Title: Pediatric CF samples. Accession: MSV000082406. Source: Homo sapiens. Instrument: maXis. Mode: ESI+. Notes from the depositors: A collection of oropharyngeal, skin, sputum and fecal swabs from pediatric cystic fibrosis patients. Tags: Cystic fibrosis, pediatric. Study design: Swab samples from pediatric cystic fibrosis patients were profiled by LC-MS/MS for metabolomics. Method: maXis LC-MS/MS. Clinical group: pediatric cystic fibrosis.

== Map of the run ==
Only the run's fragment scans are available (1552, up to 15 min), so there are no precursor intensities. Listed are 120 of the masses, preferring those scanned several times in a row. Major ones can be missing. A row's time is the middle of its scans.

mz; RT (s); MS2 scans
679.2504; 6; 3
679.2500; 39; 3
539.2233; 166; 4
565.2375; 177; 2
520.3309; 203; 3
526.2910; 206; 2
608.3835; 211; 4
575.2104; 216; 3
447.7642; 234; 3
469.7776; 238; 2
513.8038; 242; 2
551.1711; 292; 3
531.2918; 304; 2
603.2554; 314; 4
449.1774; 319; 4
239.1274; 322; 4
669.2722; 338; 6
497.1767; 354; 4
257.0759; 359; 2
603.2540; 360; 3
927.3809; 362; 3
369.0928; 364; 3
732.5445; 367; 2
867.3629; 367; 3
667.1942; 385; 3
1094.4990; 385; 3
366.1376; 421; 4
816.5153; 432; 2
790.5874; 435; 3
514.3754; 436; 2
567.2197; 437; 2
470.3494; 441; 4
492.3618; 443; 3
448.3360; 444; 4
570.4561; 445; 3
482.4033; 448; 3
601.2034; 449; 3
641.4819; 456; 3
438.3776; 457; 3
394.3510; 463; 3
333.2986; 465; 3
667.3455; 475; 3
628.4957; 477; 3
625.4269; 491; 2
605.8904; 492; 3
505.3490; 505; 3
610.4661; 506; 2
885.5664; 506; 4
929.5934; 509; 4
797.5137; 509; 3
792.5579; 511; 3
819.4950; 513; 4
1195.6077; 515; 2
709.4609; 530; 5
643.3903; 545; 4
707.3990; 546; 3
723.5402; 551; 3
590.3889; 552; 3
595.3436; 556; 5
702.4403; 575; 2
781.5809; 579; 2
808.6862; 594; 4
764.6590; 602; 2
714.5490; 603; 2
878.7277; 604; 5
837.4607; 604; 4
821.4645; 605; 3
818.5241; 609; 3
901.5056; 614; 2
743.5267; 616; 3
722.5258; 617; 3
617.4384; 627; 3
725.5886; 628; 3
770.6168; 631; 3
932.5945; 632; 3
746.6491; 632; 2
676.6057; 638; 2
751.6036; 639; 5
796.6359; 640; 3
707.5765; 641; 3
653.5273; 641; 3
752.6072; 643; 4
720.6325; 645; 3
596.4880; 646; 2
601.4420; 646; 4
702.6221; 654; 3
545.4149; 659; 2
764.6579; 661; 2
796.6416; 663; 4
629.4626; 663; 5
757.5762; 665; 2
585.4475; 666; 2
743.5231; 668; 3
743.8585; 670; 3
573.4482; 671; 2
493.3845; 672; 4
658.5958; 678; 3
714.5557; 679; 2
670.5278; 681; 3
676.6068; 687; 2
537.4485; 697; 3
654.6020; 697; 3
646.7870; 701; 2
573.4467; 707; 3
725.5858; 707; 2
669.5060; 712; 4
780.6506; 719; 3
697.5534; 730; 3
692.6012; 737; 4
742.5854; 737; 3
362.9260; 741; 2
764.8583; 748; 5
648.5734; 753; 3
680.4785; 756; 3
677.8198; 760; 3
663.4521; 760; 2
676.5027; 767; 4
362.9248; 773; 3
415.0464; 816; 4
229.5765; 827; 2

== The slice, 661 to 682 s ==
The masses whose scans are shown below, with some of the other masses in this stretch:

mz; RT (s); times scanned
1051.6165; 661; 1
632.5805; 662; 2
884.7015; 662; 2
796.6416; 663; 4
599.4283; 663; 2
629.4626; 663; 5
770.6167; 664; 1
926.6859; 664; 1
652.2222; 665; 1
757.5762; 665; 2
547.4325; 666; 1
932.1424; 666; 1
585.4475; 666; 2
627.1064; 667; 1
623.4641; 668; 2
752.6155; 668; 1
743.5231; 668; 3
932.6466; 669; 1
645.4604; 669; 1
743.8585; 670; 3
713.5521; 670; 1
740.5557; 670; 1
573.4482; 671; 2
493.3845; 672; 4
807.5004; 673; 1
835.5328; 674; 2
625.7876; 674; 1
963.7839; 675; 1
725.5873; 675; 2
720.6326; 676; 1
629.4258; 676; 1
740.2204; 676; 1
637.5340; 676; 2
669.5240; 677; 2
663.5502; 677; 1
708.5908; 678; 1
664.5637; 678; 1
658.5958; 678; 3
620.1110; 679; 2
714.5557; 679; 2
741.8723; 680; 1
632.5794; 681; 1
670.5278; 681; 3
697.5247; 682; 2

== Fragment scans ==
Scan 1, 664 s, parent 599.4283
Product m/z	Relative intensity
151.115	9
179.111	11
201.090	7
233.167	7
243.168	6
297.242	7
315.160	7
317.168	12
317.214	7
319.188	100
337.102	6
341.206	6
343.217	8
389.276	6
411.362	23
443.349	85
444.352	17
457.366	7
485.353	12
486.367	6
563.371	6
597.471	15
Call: Tentative composition C37H59O6+. This scan alone may not settle the call.

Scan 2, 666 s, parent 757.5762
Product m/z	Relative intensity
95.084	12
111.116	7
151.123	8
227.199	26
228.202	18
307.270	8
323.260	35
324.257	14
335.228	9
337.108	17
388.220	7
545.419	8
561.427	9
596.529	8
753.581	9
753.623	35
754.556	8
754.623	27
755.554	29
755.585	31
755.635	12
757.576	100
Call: By mass alone: 151.123 C9H15N2+, 95.084 C7H11+.

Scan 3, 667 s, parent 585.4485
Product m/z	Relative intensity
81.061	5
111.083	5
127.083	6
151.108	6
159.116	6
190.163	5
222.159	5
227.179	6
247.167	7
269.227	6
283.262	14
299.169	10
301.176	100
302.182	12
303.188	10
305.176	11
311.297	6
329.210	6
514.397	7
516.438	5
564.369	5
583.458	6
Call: Tentative composition C37H61O5+. This scan alone may not settle the call. Some main peaks are unassigned, so the spectrum may be mixed.

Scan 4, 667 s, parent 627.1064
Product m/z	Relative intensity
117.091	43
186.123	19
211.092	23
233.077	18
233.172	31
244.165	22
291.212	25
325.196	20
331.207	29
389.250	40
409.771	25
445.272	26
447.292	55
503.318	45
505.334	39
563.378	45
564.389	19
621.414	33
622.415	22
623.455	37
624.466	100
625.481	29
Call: By mass alone: 117.091 C6H13O2+.

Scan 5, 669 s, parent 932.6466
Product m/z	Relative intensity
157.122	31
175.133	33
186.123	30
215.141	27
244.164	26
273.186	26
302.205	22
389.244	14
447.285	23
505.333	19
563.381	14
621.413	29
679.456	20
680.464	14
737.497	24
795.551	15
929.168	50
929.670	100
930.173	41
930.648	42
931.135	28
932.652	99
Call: Unknown.

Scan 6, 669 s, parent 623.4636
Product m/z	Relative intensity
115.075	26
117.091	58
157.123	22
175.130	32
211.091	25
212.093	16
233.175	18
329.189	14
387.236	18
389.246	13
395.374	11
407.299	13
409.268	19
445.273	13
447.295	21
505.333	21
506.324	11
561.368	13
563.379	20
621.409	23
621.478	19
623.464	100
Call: Tentative composition C38H64NaO5+. This ion alone may not settle the call. Some main peaks are unassigned, so the spectrum may be mixed.

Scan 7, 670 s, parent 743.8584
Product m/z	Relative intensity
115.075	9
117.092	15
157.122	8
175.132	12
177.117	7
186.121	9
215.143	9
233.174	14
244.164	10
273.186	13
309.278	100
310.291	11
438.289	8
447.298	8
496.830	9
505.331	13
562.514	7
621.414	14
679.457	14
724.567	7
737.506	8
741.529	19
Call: By mass alone: 157.122 C9H17O2+, 115.075 C6H11O2+.

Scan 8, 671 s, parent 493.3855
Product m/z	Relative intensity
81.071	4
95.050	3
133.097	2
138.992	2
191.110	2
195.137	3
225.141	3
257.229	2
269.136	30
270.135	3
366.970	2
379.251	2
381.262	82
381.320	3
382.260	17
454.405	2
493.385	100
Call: C28H54NaO5+; most likely C28H54O5 as [M+Na]+. No structure assigned. This scan alone may not settle the call. Estimated probability 0.89.
Peak formulas, by exact mass:
95.050 C6H7O+
269.136 C12H22NaO5+
381.262 C20H38NaO5+
493.385 precursor

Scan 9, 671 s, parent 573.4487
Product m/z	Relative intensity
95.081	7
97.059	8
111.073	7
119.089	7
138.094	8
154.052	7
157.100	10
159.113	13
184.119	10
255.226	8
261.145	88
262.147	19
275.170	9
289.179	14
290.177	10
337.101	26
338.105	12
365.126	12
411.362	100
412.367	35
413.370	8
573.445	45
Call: Composition C36H61O5+; not identified further.

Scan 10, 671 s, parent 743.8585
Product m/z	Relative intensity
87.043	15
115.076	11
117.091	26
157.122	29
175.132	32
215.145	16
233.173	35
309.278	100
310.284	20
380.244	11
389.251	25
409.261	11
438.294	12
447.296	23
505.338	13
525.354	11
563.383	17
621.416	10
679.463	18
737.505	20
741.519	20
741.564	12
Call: By mass alone: 117.091 C6H13O2+, 87.043 C4H7O2+.

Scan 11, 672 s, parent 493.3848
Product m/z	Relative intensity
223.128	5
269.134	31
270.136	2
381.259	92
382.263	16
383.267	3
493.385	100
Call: C28H54NaO5+; most likely C28H54O5 as [M+Na]+. No structure assigned. Estimated probability 0.84.
Candidates for C28H54O5 [M+Na]+, with the chance of each:
2-ethylhexyl 6-[6-(2-ethylhexoxy)-6-oxohexoxy]hexanoate, CCCCC(CC)COC(=O)CCCCCOCCCCCC(=O)OCC(CC)CCCC (0.21)
CCCCC(CC)COC(=O)CC(OCC(CC)CCCC)C(=O)OCC(CC)CCCC (in silico) (0.03)
something else (0.76)
Peak formulas, by exact mass:
269.134 C12H22NaO5+
381.259 C20H38NaO5+
493.385 precursor

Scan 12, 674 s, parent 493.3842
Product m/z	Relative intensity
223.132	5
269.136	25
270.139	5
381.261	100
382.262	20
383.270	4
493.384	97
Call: C28H54NaO5+; most likely C28H54O5 as [M+Na]+. No structure assigned. Estimated probability 0.84.
Candidates for C28H54O5 [M+Na]+, with the chance of each:
2-ethylhexyl 6-[6-(2-ethylhexoxy)-6-oxohexoxy]hexanoate, CCCCC(CC)COC(=O)CCCCCOCCCCCC(=O)OCC(CC)CCCC (0.21)
CCCCC(CC)COC(=O)CC(OCC(CC)CCCC)C(=O)OCC(CC)CCCC (in silico) (0.03)
something else (0.76)
Peak formulas, by exact mass:
223.132 C13H19O3+
269.136 C12H22NaO5+
381.261 C20H38NaO5+
493.384 precursor

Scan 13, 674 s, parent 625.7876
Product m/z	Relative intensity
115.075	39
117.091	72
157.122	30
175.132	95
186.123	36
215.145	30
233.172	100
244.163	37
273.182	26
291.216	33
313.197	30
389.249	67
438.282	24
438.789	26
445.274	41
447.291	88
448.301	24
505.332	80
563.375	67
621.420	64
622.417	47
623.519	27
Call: By mass alone: 157.122 C9H17O2+, 117.091 C6H13O2+, 115.075 C6H11O2+.

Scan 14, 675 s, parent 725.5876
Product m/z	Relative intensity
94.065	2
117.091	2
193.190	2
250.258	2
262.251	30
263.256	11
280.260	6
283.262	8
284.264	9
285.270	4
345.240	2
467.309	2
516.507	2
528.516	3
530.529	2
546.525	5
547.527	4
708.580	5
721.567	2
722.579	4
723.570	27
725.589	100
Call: Tentative composition C41H82NaO8+. This ion alone may not settle the call.

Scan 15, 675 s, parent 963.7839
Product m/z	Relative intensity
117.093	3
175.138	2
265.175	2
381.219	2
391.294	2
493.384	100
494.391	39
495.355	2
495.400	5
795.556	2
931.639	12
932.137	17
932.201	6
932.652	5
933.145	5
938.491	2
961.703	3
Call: Tentative composition C56H108NaO10+. This ion alone may not settle the call. Estimated probability 0.62.
Peak formulas, by exact mass:
493.384 C28H54NaO5+

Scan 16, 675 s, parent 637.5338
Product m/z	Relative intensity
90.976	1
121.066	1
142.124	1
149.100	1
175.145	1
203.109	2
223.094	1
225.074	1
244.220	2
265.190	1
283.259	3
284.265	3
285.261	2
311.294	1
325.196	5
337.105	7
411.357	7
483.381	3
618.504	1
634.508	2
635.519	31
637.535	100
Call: Tentative composition C37H74NaO6+. This ion alone may not settle the call.

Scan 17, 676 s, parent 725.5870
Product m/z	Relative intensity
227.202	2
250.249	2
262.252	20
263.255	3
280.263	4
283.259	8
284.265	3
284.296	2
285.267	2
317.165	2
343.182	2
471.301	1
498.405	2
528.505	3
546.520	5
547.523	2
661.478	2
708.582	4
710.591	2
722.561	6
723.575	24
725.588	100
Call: Tentative composition C41H82NaO8+. This ion alone may not settle the call.

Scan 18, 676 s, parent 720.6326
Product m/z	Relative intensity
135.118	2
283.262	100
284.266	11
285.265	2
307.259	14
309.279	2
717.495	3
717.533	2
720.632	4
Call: Tentatively CCCCCCCCCCCCCCCC(=O)OCCOCCOCCOCCOCCOCCOCCCCCCCCCCCCC or a related isomer (C41H82O8, [M+NH4]+). Estimated probability 0.63.
Peak formulas, by exact mass:
283.262 C18H35O2+
720.632 precursor

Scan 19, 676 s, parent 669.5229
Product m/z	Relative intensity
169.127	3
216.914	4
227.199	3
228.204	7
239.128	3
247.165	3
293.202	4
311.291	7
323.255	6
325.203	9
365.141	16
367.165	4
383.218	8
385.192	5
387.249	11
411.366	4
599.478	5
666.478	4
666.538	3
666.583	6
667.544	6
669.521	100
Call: Not annotated.

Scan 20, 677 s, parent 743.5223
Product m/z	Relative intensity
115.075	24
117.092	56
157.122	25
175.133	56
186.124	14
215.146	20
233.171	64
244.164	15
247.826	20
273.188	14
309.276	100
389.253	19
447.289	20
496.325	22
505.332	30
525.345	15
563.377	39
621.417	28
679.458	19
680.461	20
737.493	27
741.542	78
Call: By mass alone: 157.122 C9H17O2+, 115.075 C6H11O2+.

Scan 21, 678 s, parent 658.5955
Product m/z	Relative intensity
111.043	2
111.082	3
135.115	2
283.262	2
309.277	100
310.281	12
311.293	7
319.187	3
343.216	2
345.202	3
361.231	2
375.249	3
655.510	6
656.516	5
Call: Tentative composition C39H80NO6+. Estimated probability 0.59.
Candidates for C39H76O6 [M+NH4]+, with the chance of each:
CCCCCCCCC=CCCCCCCCC(=O)OCCOCCOCCOCCOCCCCCCCCCCCCC (in silico) (0.15)
something else (0.85)
Peak formulas, by exact mass:
309.277 C20H37O2+
311.293 C20H39O2+

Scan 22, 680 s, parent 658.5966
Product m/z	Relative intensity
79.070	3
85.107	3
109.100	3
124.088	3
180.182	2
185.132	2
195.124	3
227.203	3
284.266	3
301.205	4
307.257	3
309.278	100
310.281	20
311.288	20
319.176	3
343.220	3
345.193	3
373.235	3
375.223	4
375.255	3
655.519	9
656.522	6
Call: Tentative composition C39H80NO6+. Estimated probability 0.59.
Candidates for C39H76O6 [M+NH4]+, with the chance of each:
CCCCCCCCC=CCCCCCCCC(=O)OCCOCCOCCOCCOCCCCCCCCCCCCC (in silico) (0.15)
something else (0.85)
Peak formulas, by exact mass:
309.278 C20H37O2+

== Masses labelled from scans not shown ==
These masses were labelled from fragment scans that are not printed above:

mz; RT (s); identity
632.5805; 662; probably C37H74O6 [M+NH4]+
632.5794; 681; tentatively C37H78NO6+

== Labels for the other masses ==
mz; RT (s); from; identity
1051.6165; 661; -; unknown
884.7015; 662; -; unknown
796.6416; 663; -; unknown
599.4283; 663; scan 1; tentatively C37H59O6+
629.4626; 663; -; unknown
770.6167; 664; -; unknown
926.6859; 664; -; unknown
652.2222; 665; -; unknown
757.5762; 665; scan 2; unknown
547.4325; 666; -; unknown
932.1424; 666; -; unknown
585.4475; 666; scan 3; tentatively C37H61O5+ (the spectrum may be mixed)
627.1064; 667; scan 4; unknown
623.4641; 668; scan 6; tentatively C38H64NaO5+ (the spectrum may be mixed)
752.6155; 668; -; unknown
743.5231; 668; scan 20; unknown
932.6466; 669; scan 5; unknown
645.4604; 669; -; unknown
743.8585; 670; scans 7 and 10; unknown
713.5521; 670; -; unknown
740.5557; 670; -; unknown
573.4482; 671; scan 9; probably C36H61O5+
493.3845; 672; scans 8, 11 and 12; probably C28H54O5 [M+Na]+
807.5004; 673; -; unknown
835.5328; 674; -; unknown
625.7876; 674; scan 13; unknown
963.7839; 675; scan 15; tentatively C56H108NaO10+
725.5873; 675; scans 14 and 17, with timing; probably [M+Na]+ of the molecule that gives 720.6326 (C41H82O8), usually a lab contaminant
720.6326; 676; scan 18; tentatively CCCCCCCCCCCCCCCC(=O)OCCOCCOCCOCCOCCOCCOCCCCCCCCCCCCC or an isomer, C41H82O8 [M+NH4]+, usually a lab contaminant
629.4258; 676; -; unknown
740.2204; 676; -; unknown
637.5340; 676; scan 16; tentatively C37H74NaO6+
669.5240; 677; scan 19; unknown
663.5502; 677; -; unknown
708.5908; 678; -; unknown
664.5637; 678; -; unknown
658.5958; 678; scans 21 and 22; tentatively C39H80NO6+
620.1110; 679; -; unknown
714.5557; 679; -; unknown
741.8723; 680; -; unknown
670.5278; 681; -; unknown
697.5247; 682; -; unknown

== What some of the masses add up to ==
- At 676 s, 2 masses probably come from one molecule, tentatively CCCCCCCCCCCCCCCC(=O)OCCOCCOCCOCCOCCOCCOCCCCCCCCCCCCC or an isomer (C41H82O8), usually a lab contaminant: 720.6326 [M+NH4]+ and 725.5873 [M+Na]+.